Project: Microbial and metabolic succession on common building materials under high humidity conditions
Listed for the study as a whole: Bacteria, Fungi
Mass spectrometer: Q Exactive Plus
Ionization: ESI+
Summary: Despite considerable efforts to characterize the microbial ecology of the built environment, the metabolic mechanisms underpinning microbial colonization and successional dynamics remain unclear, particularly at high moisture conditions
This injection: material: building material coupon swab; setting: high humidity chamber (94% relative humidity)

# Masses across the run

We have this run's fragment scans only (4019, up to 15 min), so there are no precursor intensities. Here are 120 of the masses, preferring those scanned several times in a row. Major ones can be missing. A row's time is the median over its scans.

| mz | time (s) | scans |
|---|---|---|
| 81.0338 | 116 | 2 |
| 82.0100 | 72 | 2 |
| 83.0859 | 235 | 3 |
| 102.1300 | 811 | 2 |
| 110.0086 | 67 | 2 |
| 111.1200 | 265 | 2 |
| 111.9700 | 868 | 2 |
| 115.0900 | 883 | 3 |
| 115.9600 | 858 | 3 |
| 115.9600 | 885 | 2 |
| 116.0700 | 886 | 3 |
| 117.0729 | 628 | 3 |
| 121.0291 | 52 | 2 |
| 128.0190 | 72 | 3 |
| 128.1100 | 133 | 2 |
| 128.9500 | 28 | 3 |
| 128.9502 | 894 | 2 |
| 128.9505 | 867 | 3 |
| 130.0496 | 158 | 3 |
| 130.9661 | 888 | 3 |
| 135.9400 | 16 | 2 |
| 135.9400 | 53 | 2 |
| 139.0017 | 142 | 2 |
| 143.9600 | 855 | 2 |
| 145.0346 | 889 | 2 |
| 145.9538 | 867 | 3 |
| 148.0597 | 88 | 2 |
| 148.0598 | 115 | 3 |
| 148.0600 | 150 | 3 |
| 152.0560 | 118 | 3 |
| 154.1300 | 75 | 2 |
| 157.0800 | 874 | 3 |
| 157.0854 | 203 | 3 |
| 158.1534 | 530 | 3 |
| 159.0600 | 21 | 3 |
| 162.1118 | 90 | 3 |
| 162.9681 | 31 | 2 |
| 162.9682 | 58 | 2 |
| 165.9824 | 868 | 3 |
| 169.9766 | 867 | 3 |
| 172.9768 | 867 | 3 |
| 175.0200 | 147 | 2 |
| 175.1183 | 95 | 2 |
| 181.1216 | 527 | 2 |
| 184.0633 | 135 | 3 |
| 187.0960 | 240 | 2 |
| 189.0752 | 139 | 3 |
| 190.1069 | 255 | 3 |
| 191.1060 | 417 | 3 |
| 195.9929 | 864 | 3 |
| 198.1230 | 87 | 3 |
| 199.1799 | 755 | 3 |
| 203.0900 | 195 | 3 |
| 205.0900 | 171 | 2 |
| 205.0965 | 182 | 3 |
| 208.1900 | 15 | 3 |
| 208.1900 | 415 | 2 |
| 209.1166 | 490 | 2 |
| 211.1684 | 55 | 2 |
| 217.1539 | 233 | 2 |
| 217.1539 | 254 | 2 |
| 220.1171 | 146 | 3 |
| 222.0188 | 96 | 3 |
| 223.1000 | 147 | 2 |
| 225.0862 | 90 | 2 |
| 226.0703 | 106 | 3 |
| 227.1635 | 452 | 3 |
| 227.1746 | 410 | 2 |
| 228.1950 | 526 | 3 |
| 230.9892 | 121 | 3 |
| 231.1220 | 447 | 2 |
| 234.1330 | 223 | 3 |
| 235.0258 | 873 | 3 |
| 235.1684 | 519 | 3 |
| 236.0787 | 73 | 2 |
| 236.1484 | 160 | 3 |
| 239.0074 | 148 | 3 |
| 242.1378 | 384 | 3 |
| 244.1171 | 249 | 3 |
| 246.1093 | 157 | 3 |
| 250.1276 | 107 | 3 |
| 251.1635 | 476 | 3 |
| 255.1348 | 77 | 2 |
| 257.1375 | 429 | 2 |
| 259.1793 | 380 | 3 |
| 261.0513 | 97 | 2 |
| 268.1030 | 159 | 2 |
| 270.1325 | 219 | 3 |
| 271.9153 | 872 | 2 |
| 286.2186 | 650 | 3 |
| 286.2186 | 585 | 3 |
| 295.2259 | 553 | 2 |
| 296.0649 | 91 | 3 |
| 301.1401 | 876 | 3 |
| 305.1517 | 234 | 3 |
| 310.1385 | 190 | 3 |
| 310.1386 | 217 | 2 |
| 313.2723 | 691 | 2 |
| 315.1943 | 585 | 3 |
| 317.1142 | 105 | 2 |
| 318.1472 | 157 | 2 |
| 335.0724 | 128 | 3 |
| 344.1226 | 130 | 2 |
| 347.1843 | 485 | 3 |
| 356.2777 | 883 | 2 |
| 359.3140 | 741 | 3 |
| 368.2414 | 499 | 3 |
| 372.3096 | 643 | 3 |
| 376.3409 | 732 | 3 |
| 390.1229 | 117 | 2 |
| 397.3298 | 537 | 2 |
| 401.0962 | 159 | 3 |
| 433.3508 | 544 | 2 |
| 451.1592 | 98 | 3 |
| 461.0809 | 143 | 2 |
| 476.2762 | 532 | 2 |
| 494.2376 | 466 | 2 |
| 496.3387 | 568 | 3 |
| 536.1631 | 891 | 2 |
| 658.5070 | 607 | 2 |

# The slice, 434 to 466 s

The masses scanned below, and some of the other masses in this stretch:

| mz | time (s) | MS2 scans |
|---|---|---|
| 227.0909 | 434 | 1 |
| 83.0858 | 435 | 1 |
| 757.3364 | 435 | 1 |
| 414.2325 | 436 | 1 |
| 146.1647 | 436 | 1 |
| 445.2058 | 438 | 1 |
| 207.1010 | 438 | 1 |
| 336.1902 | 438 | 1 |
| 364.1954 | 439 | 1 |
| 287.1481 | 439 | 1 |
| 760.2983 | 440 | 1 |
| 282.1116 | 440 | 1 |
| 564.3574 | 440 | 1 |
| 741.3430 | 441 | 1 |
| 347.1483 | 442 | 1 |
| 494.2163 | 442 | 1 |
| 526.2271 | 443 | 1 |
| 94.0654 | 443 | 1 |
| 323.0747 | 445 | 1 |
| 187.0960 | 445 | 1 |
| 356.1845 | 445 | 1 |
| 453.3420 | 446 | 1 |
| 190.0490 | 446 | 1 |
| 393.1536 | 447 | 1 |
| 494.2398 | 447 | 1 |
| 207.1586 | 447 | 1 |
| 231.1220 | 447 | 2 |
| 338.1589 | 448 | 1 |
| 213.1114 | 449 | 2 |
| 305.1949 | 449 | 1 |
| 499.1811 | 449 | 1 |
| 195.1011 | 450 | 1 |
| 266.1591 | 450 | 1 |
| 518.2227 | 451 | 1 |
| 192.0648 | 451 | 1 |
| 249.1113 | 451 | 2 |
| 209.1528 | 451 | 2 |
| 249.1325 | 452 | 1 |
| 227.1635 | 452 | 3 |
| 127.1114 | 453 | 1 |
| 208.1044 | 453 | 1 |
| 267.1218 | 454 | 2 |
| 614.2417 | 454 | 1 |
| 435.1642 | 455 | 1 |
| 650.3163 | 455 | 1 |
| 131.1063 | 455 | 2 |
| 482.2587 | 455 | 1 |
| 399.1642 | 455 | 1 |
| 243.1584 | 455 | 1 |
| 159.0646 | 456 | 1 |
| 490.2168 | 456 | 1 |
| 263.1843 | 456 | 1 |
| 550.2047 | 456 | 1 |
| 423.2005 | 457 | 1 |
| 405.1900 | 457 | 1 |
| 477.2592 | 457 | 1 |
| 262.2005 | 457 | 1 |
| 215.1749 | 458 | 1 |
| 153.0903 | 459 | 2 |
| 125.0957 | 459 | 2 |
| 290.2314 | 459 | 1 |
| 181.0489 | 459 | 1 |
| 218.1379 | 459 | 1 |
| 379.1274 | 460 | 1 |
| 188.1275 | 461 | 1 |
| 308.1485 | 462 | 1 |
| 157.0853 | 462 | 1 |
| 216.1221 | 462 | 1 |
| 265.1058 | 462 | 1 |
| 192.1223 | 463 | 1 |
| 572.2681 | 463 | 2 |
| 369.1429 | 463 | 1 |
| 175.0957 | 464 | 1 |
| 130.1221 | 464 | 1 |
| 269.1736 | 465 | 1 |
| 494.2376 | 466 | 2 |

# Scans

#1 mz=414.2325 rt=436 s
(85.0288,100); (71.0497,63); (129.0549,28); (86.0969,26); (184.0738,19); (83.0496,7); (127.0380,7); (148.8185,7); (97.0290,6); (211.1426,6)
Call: Ion formula C17H36NO10+; adduct and structure open. Likely class: Fatty Acyls.
Assigned peaks: 71.0497: C4H7O+; 83.0496: C5H7O+; 85.0288: C4H5O2+; 97.0290: C5H5O2+; 127.0380: C6H7O3+; 129.0549: C6H9O3+

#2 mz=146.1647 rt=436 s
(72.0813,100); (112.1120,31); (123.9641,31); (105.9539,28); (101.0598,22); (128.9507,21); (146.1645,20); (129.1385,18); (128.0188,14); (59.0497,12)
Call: Likely formula C7H19N3 ([M+H]+, ion C7H20N3+). Some main peaks are unassigned, so the spectrum may be mixed.

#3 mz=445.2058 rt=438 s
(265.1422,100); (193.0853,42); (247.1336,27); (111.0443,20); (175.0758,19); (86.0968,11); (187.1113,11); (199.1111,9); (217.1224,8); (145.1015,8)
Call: Mass differences fit C6H12O6 to 265.1422. By mass alone: 145.1015 C11H13+, 111.0443 C6H7O2+, 86.0968 C5H12N+.

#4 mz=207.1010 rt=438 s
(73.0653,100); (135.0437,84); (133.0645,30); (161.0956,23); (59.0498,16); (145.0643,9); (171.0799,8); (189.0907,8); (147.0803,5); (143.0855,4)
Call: Ion formula C12H15O3+; adduct and structure open.
Assigned peaks: 59.0498: C3H7O+ loss of C9H8O2; 73.0653: C4H9O+ loss of C8H6O2; 133.0645: C9H9O+ loss of C3H6O2; 135.0437: C8H7O2+ loss of C4H8O; 143.0855: C11H11+ loss of CH2O2 + H2O; 145.0643: C10H9O+ loss of C2H6O2; 147.0803: C10H11O+ loss of C2H4O2; 161.0956: C11H13O+ loss of CH2O2; 171.0799: C12H11O+ loss of 2 H2O; 189.0907: C12H13O2+ loss of H2O

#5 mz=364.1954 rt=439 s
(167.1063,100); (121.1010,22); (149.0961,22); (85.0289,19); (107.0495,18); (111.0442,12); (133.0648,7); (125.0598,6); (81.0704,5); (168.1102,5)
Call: Ion formula C16H30NO8+; adduct and structure open.
Assigned peaks: 81.0704: C6H9+; 85.0289: C4H5O2+; 107.0495: C7H7O+; 111.0442: C6H7O2+; 121.1010: C9H13+; 125.0598: C7H9O2+; 133.0648: C9H9O+; 149.0961: C10H13O+; 167.1063: C10H15O2+ loss of C6H15NO6

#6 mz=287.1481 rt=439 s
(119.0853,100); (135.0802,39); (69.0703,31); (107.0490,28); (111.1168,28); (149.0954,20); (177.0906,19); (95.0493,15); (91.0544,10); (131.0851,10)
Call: Likely formula C14H22O6 ([M+H]+, ion C14H23O6+).
Assigned peaks: 69.0703: C5H9+; 91.0544: C7H7+ loss of C7H16O6; 95.0493: C6H7O+ loss of C8H16O5; 107.0490: C7H7O+ loss of C7H16O5; 111.1168: C8H15+ loss of C6H8O6; 119.0853: C9H11+ loss of C5H12O6; 131.0851: C10H11+; 135.0802: C9H11O+ loss of C5H12O5; 149.0954: C10H13O+ loss of C4H10O5; 177.0906: C11H13O2+

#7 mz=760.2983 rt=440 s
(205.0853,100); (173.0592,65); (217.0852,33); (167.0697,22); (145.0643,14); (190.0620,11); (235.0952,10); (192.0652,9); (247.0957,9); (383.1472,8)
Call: Ion formula C34H50NO18+; adduct and structure open. Likely class: Lignan glycosides.
Assigned peaks: 145.0643: C10H9O+; 167.0697: C9H11O3+; 173.0592: C11H9O2+; 190.0620: C11H10O3+•; 192.0652: C10H10NO3+; 205.0853: C12H13O3+; 217.0852: C13H13O3+; 235.0952: C13H15O4+; 247.0957: C14H15O4+; 383.1472: C22H23O6+

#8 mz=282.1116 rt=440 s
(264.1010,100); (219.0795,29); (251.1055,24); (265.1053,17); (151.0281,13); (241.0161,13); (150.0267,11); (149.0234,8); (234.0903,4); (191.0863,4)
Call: Likely formula C17H15NO3 ([M+H]+, ion C17H16NO3+).
Ranked candidates for C17H15NO3 [M+H]+: Noroliveroline, OC1c2ccccc2-c2c3c(cc4c2C1NCC4)OCO3 22%; ON1CCc2cc3c(c4c2C1Cc1ccccc1-4)OCO3 (in silico) 7%; CC1(O)c2ccccc2C2NC(=O)OC2c2ccccc21 6%; OC(c1ccccc1)C1NC=Cc2cc3c(cc21)OCO3 (in silico) 3%; something else 62%
Assigned peaks: 149.0234: C8H5O3+ loss of C9H11N; 219.0795: C16H11O+ loss of CH5NO2; 234.0903: C16H12NO+ loss of CH4O2; 264.1010: C17H14NO2+ loss of H2O

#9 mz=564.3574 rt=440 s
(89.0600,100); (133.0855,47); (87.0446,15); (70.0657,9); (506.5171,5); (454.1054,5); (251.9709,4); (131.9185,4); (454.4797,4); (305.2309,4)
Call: dodecaethylene glycol, OCCOCCOCCOCCOCCOCCOCCOCCOCCOCCOCCOCCO; C24H50O13, [M+NH4]+. No standard was run. Likely class: Organooxygen compounds.
Ranked candidates for C24H50O13 [M+NH4]+: dodecaethylene glycol, OCCOCCOCCOCCOCCOCCOCCOCCOCCOCCOCCOCCO 92%; something else 8%
Assigned peaks: 87.0446: C4H7O2+; 89.0600: C4H9O2+ from *CCOCCO; 133.0855: C6H13O3+ from *CCOCCOCCO

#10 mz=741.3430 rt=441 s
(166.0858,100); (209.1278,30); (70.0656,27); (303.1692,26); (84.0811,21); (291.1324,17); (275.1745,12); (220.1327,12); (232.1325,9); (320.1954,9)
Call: By mass alone: 84.0811 C5H10N+, 70.0656 C4H8N+.

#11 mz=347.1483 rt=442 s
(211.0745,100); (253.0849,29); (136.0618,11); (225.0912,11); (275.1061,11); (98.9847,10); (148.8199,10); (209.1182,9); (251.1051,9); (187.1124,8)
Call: Likely formula C19H22O6 ([M+H]+, ion C19H23O6+).
Ranked candidates for C19H22O6 [M+H]+: Oc1ccc2cc1-c1cc(ccc1O)CC(O)C(O)CC(O)C(O)C2 48%; Oc1ccc2cc1-c1cc(ccc1O)CC(O)C(O)C(O)CC(O)C2 8%; something else 44%
Assigned peaks: 187.1124: C13H15O+ loss of C6H8O5; 211.0745: C14H11O2+ loss of C5H12O4; 225.0912: C15H13O2+ loss of C4H10O4; 251.1051: C17H15O2+; 253.0849: C16H13O3+; 275.1061: C19H15O2+

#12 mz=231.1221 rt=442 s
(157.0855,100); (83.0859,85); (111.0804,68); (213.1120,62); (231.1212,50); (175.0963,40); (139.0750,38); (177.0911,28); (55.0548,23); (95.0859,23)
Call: Ion formula C11H19O5+; adduct and structure open.
Assigned peaks: 55.0548: C4H7+ loss of C7H12O5; 83.0859: C6H11+ loss of C5H8O5; 95.0859: C7H11+ loss of C4H8O5; 111.0804: C7H11O+ loss of C4H8O4; 139.0750: C8H11O2+ loss of C3H8O3; 157.0855: C8H13O3+ loss of C3H6O2; 175.0963: C8H15O4+ loss of C3H4O; 177.0911: C11H13O2+ loss of 3 H2O; 213.1120: C11H17O4+ loss of H2O; 231.1212: C11H19O5+ precursor

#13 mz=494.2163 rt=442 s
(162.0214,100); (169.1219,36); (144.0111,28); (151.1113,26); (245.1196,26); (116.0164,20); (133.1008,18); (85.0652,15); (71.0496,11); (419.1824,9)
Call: Likely formula C20H35N3O9S ([M+H]+, ion C20H36N3O9S+). Likely class: Carboxylic acids and derivatives.
Ranked candidates for C20H35N3O9S [M+H]+: NC(CCC(=O)NC(CSC(CCCCCCCO)CC(=O)O)C(=O)NCC(=O)O)C(=O)O (in silico) 18%; something else 82%
Assigned peaks: 71.0496: C4H7O+; 85.0652: C5H9O+; 116.0164: C4H6NOS+; 133.1008: C10H13+; 144.0111: C5H6NO2S+; 151.1113: C10H15O+; 162.0214: C5H8NO3S+; 169.1219: C10H17O2+; 419.1824: C18H31N2O7S+ loss of C2H5NO2

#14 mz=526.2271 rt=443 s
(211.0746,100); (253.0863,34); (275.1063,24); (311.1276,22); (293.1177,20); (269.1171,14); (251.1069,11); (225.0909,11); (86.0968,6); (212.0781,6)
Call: Likely formula C25H32O11 ([M+NH4]+, ion C25H36NO11+). Likely class: Diarylheptanoids.
Assigned peaks: 211.0746: C14H11O2+; 225.0909: C15H13O2+; 251.1069: C17H15O2+; 253.0863: C16H13O3+; 269.1171: C17H17O3+; 275.1063: C19H15O2+

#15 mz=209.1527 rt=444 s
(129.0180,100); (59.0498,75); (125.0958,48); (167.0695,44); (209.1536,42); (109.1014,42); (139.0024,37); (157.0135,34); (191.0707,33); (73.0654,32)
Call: Likely formula C13H20O2 ([M+H]+, ion C13H21O2+).
Assigned peaks: 59.0498: C3H7O+ loss of C10H14O; 73.0654: C4H9O+ loss of C9H12O; 109.1014: C8H13+ loss of C5H8O2; 125.0958: C8H13O+ loss of C5H8O; 209.1536: C13H21O2+ precursor

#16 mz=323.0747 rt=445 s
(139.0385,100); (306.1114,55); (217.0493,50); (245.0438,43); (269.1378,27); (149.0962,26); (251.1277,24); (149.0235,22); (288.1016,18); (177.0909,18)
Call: Likely formula C15H14O8 ([M+H]+, ion C15H15O8+).
Ranked candidates for C15H14O8 [M+H]+: O=C(O)CC1OC(=O)C=C1C1Oc2cc(O)cc(O)c2CC1O 23%; Leucodelphinidin, Oc1cc(O)c2c(c1)OC(c1cc(O)c(O)c(O)c1)C(O)C2O 12%; O=C1C=C(C2Oc3cc(O)cc(O)c3CC2O)CC(C(=O)O)O1 10%; Oc1cc(O)c(C2Oc3cc(O)cc(O)c3C(O)C2O)c(O)c1 6%; something else 49%
Assigned peaks: 139.0385: C7H7O3+ loss of C8H8O5; 149.0235: C8H5O3+ loss of C7H10O5; 177.0909: C11H13O2+ loss of C4H2O6; 217.0493: C12H9O4+ loss of C3H6O4; 245.0438: C13H9O5+ loss of C2H6O3

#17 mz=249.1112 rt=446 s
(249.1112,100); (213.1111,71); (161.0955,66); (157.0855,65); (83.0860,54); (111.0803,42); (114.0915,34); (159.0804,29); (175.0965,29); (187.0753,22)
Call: Ion formula C14H17O4+; adduct and structure open.
Assigned peaks: 83.0860: C6H11+ loss of C8H6O4; 111.0803: C7H11O+ loss of C7H6O3; 157.0855: C8H13O3+ loss of C6H4O; 159.0804: C11H11O+ loss of C3H6O3; 161.0955: C11H13O+ loss of C3H4O3; 187.0753: C12H11O2+ loss of C2H6O2; 249.1112: C14H17O4+ precursor

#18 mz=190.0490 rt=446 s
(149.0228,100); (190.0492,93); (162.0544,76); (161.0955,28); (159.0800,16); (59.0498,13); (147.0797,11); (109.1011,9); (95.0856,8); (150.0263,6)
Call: Ion formula C10H8NO3+; adduct and structure open. A better scan would help confirm this.
Assigned peaks: 149.0228: C8H5O3+ loss of C2H3N; 162.0544: C9H8NO2+ loss of CO; 190.0492: C10H8NO3+ precursor

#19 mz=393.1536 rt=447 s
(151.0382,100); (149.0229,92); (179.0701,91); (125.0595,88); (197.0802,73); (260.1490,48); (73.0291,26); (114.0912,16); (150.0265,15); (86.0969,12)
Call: The ion at 197.0802 would be the monomer if this is a proton-bound dimer. By mass alone: 125.0595 C7H9O2+, 114.0912 C6H12NO+, 86.0969 C5H12N+, 73.0291 C3H5O2+.

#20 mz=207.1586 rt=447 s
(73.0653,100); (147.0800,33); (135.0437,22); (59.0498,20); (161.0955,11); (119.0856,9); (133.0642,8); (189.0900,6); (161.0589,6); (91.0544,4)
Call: Likely formula C10H22O4 ([M+H]+, ion C10H23O4+). A better scan would help confirm this.
Ranked candidates for C10H22O4 [M+H]+: COCC(C)OCC(C)OCC(C)O 11%; something else 89%
Assigned peaks: 59.0498: C3H7O+ loss of C7H16O3; 73.0653: C4H9O+ loss of C6H14O3; 91.0544: C7H7+; 119.0856: C9H11+

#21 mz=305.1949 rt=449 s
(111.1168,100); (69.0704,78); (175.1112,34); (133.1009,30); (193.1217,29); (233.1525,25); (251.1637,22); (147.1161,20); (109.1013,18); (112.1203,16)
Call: Likely formula C15H28O6 ([M+H]+, ion C15H29O6+).
Assigned peaks: 69.0704: C5H9+; 109.1013: C8H13+ loss of C7H16O6; 111.1168: C8H15+ loss of C7H14O6; 133.1009: C10H13+; 147.1161: C11H15+; 175.1112: C12H15O+; 193.1217: C12H17O2+; 233.1525: C15H21O2+; 251.1637: C15H23O3+ loss of 3 H2O

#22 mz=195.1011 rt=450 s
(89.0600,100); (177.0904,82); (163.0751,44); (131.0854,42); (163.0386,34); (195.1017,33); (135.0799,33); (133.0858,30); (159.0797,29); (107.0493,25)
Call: Ion formula C11H15O3+; adduct and structure open.
Assigned peaks: 107.0493: C7H7O+ loss of C4H8O2; 131.0854: C10H11+ loss of CH2O2 + H2O; 135.0799: C9H11O+ loss of C2H4O2; 159.0797: C11H11O+ loss of 2 H2O; 163.0751: C10H11O2+ loss of CH4O; 177.0904: C11H13O2+ loss of H2O; 195.1017: C11H15O3+ precursor

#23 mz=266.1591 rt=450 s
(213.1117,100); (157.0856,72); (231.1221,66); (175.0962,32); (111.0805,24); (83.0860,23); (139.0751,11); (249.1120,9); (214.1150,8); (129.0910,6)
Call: Tentatively the lipid MG 8:1;O2 (C11H20O6, [M+NH4]+).
Assigned peaks: 83.0860: C6H11+ loss of C5H13NO6; 111.0805: C7H11O+; 129.0910: C7H13O2+ loss of C4H11NO4; 139.0751: C8H11O2+; 157.0856: C8H13O3+; 175.0962: C8H15O4+ loss of C3H9NO2; 213.1117: C11H17O4+ loss of 2 H2O + NH3; 231.1221: C11H19O5+ loss of H2O + NH3

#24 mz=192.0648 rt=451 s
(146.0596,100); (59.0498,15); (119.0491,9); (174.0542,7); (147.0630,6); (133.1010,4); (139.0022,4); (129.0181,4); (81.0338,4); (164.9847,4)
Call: Tentatively 5-hydroxyindole-3-acetic acid, O=C(O)Cc1c[nH]c2ccc(O)cc12 (C10H9NO3, [M+H]+). Likely class: Indoles and derivatives.
Ranked candidates for C10H9NO3 [M+H]+: 5-hydroxyindole-3-acetic acid, O=C(O)Cc1c[nH]c2ccc(O)cc12 54%; (2-oxo-2,3-dihydro-1H-indol-3-yl)acetic acid, O=C(O)CC1C(O)=Nc2ccccc21 7%; something else 39%
Assigned peaks: 119.0491: C8H7O+ loss of C2H3NO2; 146.0596: C9H8NO+ loss of CH2O2; 174.0542: C10H8NO2+ loss of H2O

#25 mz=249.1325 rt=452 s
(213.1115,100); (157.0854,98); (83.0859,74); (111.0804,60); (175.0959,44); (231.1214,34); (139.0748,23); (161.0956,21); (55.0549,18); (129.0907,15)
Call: Comes out with scan 23, and the two masses fit one molecule, C11H20O6, as [M+NH4]+ there and [M+H]+ here. Tentatively the lipid MG 8:1;O2 (C11H20O6, [M+H]+).
Assigned peaks: 55.0549: C4H7+ loss of C7H14O6; 83.0859: C6H11+ loss of C5H10O6; 111.0804: C7H11O+ loss of C4H10O5; 129.0907: C7H13O2+ loss of C4H8O4; 139.0748: C8H11O2+; 157.0854: C8H13O3+ loss of C3H8O3; 175.0959: C8H15O4+ loss of C3H6O2; 213.1115: C11H17O4+ loss of 2 H2O; 231.1214: C11H19O5+ loss of H2O

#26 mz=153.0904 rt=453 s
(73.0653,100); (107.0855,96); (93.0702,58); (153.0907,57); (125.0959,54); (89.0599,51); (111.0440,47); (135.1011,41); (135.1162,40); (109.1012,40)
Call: Ion formula C9H13O2+; adduct and structure open.
Assigned peaks: 73.0653: C4H9O+ loss of C5H4O; 93.0702: C7H9+ loss of C2H4O2; 107.0855: C8H11+ loss of CH2O2; 109.1012: C8H13+ loss of CO2; 111.0440: C6H7O2+ loss of C3H6; 125.0959: C8H13O+ loss of CO; 153.0907: C9H13O2+ precursor

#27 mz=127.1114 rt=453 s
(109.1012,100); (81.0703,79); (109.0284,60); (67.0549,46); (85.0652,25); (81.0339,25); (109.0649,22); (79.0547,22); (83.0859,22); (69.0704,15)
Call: Likely formula C8H14O ([M+H]+, ion C8H15O+).
Assigned peaks: 67.0549: C5H7+ loss of C3H8O; 69.0704: C5H9+ loss of C3H6O; 79.0547: C6H7+; 81.0703: C6H9+ loss of C2H6O; 83.0859: C6H11+ loss of C2H4O; 85.0652: C5H9O+ loss of C3H6; 109.1012: C8H13+ loss of H2O

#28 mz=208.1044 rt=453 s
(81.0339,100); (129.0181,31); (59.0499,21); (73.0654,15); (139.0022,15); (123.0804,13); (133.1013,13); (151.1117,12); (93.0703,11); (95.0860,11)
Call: By mass alone: 133.1013 C10H13+, 81.0339 C5H5O+, 73.0654 C4H9O+, 59.0499 C3H7O+.

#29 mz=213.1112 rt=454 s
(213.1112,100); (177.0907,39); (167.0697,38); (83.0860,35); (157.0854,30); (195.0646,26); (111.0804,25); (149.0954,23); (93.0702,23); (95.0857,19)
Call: Ion formula C11H17O4+; adduct and structure open.
Assigned peaks: 83.0860: C6H11+ loss of C5H6O4; 93.0702: C7H9+ loss of C4H8O4; 95.0857: C7H11+ loss of C4H6O4; 111.0804: C7H11O+ loss of C4H6O3; 149.0954: C10H13O+ loss of CH2O2 + H2O; 157.0854: C8H13O3+ loss of C3H4O; 167.0697: C9H11O3+ loss of C2H6O; 177.0907: C11H13O2+ loss of 2 H2O; 213.1112: C11H17O4+ precursor

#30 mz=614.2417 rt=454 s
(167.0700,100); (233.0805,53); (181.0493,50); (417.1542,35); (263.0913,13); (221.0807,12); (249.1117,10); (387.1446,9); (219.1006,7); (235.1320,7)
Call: Tentatively COc1cc(C(=O)C2COC(c3cc(OC)c(OC4OC(CO)C(O)C(O)C4O)c(OC)c3)C2CO)cc(OC)c1O or a related isomer (C28H36O14, [M+NH4]+). Likely class: Lignan glycosides.
Assigned peaks: 167.0700: C9H11O3+; 181.0493: C9H9O4+; 219.1006: C13H15O3+; 221.0807: C12H13O4+; 233.0805: C13H13O4+; 235.1320: C14H19O3+; 249.1117: C14H17O4+; 263.0913: C14H15O5+; 387.1446: C21H23O7+; 417.1542: C22H25O8+ loss of C6H15NO6

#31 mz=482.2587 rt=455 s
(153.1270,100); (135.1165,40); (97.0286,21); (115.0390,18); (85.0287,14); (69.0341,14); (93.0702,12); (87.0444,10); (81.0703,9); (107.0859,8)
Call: Likely formula C21H36O11 ([M+NH4]+, ion C21H40NO11+).
Ranked candidates for C21H36O11 [M+NH4]+: C=CC1(C)CCC(C(C)(C)OC2OC(COC3OCC(O)(CO)C3O)C(O)C(O)C2O)O1 13%; CC1(C)C2CCC(O)(COC3OC(COC4OCC(O)(CO)C4O)C(O)C(O)C3O)C1C2 4%; CC1(C)OC2(C)CCC1CC2OC1OC(COC2OCC(O)(CO)C2O)C(O)C(O)C1O 4%; Linalool oxide D 3-[apiosyl-(1->6)-glucoside], C=CC1(C)CCC(OC2OC(COC3OCC(O)(CO)C3O)C(O)C(O)C2O)C(C)(C)O1 4%; something else 75%
Assigned peaks: 69.0341: C4H5O+; 81.0703: C6H9+; 85.0287: C4H5O2+; 87.0444: C4H7O2+; 93.0702: C7H9+; 97.0286: C5H5O2+; 107.0859: C8H11+; 115.0390: C5H7O3+; 135.1165: C10H15+; 153.1270: C10H17O+

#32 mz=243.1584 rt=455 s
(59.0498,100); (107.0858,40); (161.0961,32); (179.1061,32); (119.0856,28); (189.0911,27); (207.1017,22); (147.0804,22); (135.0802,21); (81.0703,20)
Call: Ion formula C13H23O4+; adduct and structure open.
Assigned peaks: 59.0498: C3H7O+ loss of C10H16O3; 81.0703: C6H9+ loss of C7H14O4; 107.0858: C8H11+ loss of C5H12O4; 119.0856: C9H11+; 147.0804: C10H11O+; 161.0961: C11H13O+; 179.1061: C11H15O2+

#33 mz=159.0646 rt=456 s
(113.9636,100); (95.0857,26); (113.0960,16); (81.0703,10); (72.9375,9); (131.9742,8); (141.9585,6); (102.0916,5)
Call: Ion formula C7H11O4+; adduct and structure open. Another ion of the same compound would help confirm this. Some main peaks are unassigned, so the spectrum may be mixed.

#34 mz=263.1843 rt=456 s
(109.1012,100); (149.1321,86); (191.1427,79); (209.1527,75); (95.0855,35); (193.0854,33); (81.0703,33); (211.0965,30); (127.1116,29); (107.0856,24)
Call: Likely formula C13H26O5 ([M+H]+, ion C13H27O5+).
Assigned peaks: 81.0703: C6H9+; 95.0855: C7H11+; 107.0856: C8H11+; 109.1012: C8H13+; 127.1116: C8H15O+ loss of C5H12O4; 149.1321: C11H17+; 191.1427: C13H19O+; 209.1527: C13H21O2+ loss of 3 H2O

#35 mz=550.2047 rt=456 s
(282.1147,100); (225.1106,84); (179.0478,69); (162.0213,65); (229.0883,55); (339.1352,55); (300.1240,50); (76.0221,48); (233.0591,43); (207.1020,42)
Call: Likely formula C22H35N3O11S ([M+H]+, ion C22H36N3O11S+). Likely class: Carboxylic acids and derivatives.
Assigned peaks: 76.0221: C2H6NS+; 162.0213: C5H8NO3S+; 179.0478: C5H11N2O3S+; 207.1020: C12H15O3+; 225.1106: C10H15N3O3+•; 282.1147: C14H20NO3S+; 300.1240: C17H18NO4+; 339.1352: C19H19N2O4+

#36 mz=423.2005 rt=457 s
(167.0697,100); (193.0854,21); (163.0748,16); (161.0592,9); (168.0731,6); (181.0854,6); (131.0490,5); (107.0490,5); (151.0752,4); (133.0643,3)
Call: Tentatively 5,5'-Dimethoxysecoisolariciresinol, COc1cc(CC(CO)C(CO)Cc2cc(OC)c(O)c(OC)c2)cc(OC)c1O (C22H30O8, [M+H]+). Likely class: Dibenzylbutane lignans.
Ranked candidates for C22H30O8 [M+H]+: 5,5'-Dimethoxysecoisolariciresinol, COc1cc(CC(CO)C(CO)Cc2cc(OC)c(O)c(OC)c2)cc(OC)c1O 55%; COc1cc(CC(O)C(O)CC(O)CCc2cc(OC)c(O)c(OC)c2)ccc1O 4%; something else 41%
Assigned peaks: 107.0490: C7H7O+; 131.0490: C9H7O+; 161.0592: C10H9O2+; 163.0748: C10H11O2+; 167.0697: C9H11O3+; 181.0854: C10H13O3+; 193.0854: C11H13O3+

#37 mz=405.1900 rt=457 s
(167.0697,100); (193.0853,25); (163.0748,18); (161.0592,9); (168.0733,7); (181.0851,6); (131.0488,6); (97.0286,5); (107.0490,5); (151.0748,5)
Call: Elutes with scan 36, and the two masses fit one molecule, C22H30O8, as [M+H]+ there and [M+H-H2O]+ here. That would make the ion C22H29O7+.
Assigned peaks: 97.0286: C5H5O2+; 107.0490: C7H7O+; 131.0488: C9H7O+; 151.0748: C9H11O2+; 161.0592: C10H9O2+; 163.0748: C10H11O2+; 167.0697: C9H11O3+; 181.0851: C10H13O3+; 193.0853: C11H13O3+

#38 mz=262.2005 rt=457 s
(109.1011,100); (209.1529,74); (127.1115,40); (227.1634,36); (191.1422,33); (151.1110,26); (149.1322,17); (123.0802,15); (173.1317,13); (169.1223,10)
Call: Likely formula C13H24O4 ([M+NH4]+, ion C13H28NO4+).
Ranked candidates for C13H24O4 [M+NH4]+: CC(=O)CCC(O)C1(C)CCC(C(C)(C)O)O1 11%; something else 89%
Assigned peaks: 109.1011: C8H13+; 123.0802: C8H11O+; 127.1115: C8H15O+ loss of C5H13NO3; 149.1322: C11H17+; 151.1110: C10H15O+; 169.1223: C10H17O2+; 173.1317: C13H17+; 191.1422: C13H19O+; 209.1529: C13H21O2+ loss of 2 H2O + NH3; 227.1634: C13H23O3+ loss of H2O + NH3

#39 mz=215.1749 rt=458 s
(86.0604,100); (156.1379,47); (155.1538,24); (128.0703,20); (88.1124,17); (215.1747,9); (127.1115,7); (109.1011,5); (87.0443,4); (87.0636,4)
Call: Ion formula C11H23N2O2+; adduct and structure open. Likely class: Carboxylic acids and derivatives.
Assigned peaks: 86.0604: C4H8NO+ loss of C7H15NO; 87.0443: C4H7O2+ loss of C7H16N2; 88.1124: C5H14N+ loss of C6H9NO2; 109.1011: C8H13+ loss of C3H10N2O2; 127.1115: C8H15O+ loss of C3H8N2O; 128.0703: C6H10NO2+ loss of C5H13N; 155.1538: C9H19N2+ loss of C2H4O2; 156.1379: C9H18NO+ loss of C2H5NO; 215.1747: C11H23N2O2+ precursor

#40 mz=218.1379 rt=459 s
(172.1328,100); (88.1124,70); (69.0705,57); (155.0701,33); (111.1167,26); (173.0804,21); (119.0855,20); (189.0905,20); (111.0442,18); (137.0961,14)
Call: Ion formula C10H20NO4+; adduct and structure open.
Assigned peaks: 69.0705: C5H9+ loss of C5H11NO4; 111.0442: C6H7O2+; 111.1167: C8H15+ loss of C2H5NO4; 119.0855: C9H11+; 137.0961: C9H13O+; 155.0701: C8H11O3+; 172.1328: C9H18NO2+ loss of CH2O2; 173.0804: C8H13O4+ loss of C2H7N

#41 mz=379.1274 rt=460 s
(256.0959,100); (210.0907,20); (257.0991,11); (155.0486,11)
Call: Ranked ion formulas (unconfirmed): C13H23N4O7S+ 0.17.

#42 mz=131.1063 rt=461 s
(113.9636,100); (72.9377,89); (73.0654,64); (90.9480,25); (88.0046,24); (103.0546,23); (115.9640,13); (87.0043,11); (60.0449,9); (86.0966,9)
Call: Likely formula C7H14O2 ([M+H]+, ion C7H15O2+). Some main peaks are unassigned, so the spectrum may be mixed.

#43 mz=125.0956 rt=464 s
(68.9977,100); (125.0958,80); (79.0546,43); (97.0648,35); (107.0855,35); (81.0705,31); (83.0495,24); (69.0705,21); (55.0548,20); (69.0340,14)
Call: Ion formula C8H13O+; adduct and structure open.
Assigned peaks: 55.0548: C4H7+ loss of C4H6O; 69.0340: C4H5O+ loss of C4H8; 69.0705: C5H9+ loss of C3H4O; 79.0546: C6H7+ loss of C2H6O; 81.0705: C6H9+ loss of C2H4O; 83.0495: C5H7O+ loss of C3H6; 97.0648: C6H9O+ loss of C2H4; 107.0855: C8H11+ loss of H2O; 125.0958: C8H13O+ precursor

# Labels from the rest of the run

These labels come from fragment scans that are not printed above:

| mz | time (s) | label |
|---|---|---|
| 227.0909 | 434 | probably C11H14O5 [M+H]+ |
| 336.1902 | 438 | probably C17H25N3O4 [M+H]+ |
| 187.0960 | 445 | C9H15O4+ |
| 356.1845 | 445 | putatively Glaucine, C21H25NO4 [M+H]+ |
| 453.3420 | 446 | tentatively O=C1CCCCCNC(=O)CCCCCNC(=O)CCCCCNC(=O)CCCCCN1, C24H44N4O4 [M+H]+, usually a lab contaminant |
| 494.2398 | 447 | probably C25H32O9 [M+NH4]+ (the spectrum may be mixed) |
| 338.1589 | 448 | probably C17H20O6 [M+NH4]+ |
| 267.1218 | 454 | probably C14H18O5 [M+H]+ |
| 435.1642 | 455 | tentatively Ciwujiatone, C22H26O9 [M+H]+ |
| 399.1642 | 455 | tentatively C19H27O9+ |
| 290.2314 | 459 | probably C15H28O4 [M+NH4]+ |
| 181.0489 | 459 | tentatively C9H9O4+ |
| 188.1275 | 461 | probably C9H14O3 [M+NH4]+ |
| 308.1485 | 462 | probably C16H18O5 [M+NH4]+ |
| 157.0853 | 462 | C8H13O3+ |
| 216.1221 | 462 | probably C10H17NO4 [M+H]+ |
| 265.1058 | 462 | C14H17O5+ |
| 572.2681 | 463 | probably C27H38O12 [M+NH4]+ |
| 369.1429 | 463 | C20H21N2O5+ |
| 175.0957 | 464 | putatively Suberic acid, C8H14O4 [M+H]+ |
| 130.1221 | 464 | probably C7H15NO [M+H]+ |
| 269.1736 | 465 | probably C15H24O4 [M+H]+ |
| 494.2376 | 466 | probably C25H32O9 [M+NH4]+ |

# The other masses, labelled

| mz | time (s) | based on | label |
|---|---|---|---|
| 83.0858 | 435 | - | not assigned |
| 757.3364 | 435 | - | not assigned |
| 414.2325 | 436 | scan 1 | C17H36NO10+ |
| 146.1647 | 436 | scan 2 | probably C7H19N3 [M+H]+ (the spectrum may be mixed) |
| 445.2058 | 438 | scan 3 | not assigned |
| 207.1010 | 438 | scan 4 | C12H15O3+ |
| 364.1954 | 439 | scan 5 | C16H30NO8+ |
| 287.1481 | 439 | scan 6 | probably C14H22O6 [M+H]+ |
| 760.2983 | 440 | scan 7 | C34H50NO18+ |
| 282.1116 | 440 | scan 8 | probably C17H15NO3 [M+H]+ |
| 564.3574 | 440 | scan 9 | dodecaethylene glycol, C24H50O13 [M+NH4]+, usually a lab contaminant |
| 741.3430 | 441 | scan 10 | not assigned |
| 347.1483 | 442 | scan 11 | probably C19H22O6 [M+H]+ |
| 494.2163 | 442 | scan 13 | probably C20H35N3O9S [M+H]+ |
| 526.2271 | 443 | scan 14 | probably C25H32O11 [M+NH4]+ |
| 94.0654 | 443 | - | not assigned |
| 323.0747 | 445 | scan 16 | probably C15H14O8 [M+H]+ |
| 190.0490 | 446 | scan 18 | probably C10H8NO3+ |
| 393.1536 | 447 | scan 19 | not assigned |
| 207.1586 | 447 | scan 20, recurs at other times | probably C10H22O4 [M+H]+ (perhaps background, or a peak's tail) |
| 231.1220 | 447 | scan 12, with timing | probably [M+H-H2O]+ of the molecule that gives 249.1325 (tentatively MG 8:1;O2) |
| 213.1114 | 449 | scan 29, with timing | probably [M+H-2H2O]+ of the molecule that gives 249.1325 (tentatively MG 8:1;O2) |
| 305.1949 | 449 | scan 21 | probably C15H28O6 [M+H]+ |
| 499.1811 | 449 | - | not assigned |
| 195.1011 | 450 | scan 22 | C11H15O3+ |
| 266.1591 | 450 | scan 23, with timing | probably [M+NH4]+ of the molecule that gives 249.1325 (tentatively MG 8:1;O2) |
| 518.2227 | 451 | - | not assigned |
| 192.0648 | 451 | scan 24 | tentatively 5-hydroxyindole-3-acetic acid, C10H9NO3 [M+H]+ |
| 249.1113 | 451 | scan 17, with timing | probably [M+H-H2O]+ of the molecule that gives 267.1218 (C14H18O5) |
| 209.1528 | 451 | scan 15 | probably C13H20O2 [M+H]+ |
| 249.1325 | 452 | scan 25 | tentatively MG 8:1;O2, C11H20O6 [M+H]+ |
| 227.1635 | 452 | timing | probably [M+H-2H2O]+ of the molecule that gives 263.1843 (C13H26O5) |
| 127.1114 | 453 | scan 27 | probably C8H14O [M+H]+ |
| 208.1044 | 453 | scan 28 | not assigned |
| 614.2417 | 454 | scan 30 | tentatively COc1cc(C(=O)C2COC(c3cc(OC)c(OC4OC(CO)C(O)C(O)C4O)c(OC)c3)C2CO)cc(OC)c1O or an isomer, C28H36O14 [M+NH4]+ |
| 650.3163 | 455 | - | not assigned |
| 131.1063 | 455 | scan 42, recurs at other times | probably C7H14O2 [M+H]+ (the spectrum may be mixed) (perhaps background, or a peak's tail) |
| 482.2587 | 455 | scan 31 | probably C21H36O11 [M+NH4]+ |
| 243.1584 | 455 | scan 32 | C13H23O4+ |
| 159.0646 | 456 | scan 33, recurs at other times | probably C7H11O4+ (the spectrum may be mixed) (perhaps background, or a peak's tail) |
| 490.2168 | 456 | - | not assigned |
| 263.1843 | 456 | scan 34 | probably C13H26O5 [M+H]+ |
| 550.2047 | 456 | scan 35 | probably C22H35N3O11S [M+H]+ |
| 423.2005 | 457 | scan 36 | tentatively 5,5'-Dimethoxysecoisolariciresinol, C22H30O8 [M+H]+ |
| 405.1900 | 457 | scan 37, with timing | probably [M+H-H2O]+ of the molecule that gives 423.2005 (tentatively 5,5'-Dimethoxysecoisolariciresinol) |
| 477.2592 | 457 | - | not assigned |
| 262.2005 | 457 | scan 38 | probably C13H24O4 [M+NH4]+ |
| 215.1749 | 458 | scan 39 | C11H23N2O2+ |
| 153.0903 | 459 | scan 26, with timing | probably [M+H-H2O]+ of the molecule that gives 188.1275 (C9H14O3) |
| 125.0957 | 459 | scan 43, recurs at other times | C8H13O+ (perhaps background, or a peak's tail) |
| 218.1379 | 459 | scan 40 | C10H20NO4+ |
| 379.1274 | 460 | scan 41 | not assigned |
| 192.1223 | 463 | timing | probably [M+NH4]+ of the molecule that gives 175.0957 (putatively Suberic acid) |

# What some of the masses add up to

- At 452 s, 4 masses probably come from one molecule, tentatively MG 8:1;O2 (C11H20O6): 249.1325 [M+H]+, 266.1591 [M+NH4]+, 231.1220 [M+H-H2O]+ and 213.1114 [M+H-2H2O]+.
- At 454 s, 2 masses probably come from one molecule, C14H18O5: 267.1218 [M+H]+ and 249.1113 [M+H-H2O]+.
- At 456 s, 2 masses probably come from one molecule, C13H26O5: 263.1843 [M+H]+ and 227.1635 [M+H-2H2O]+.
- At 457 s, 2 masses probably come from one molecule, tentatively 5,5'-Dimethoxysecoisolariciresinol (C22H30O8): 423.2005 [M+H]+ and 405.1900 [M+H-H2O]+.
- At 461 s, 2 masses probably come from one molecule, C9H14O3: 188.1275 [M+NH4]+ and 153.0903 [M+H-H2O]+.
- At 464 s, 2 masses probably come from one molecule, putatively Suberic acid (C8H14O4): 175.0957 [M+H]+ and 192.1223 [M+NH4]+.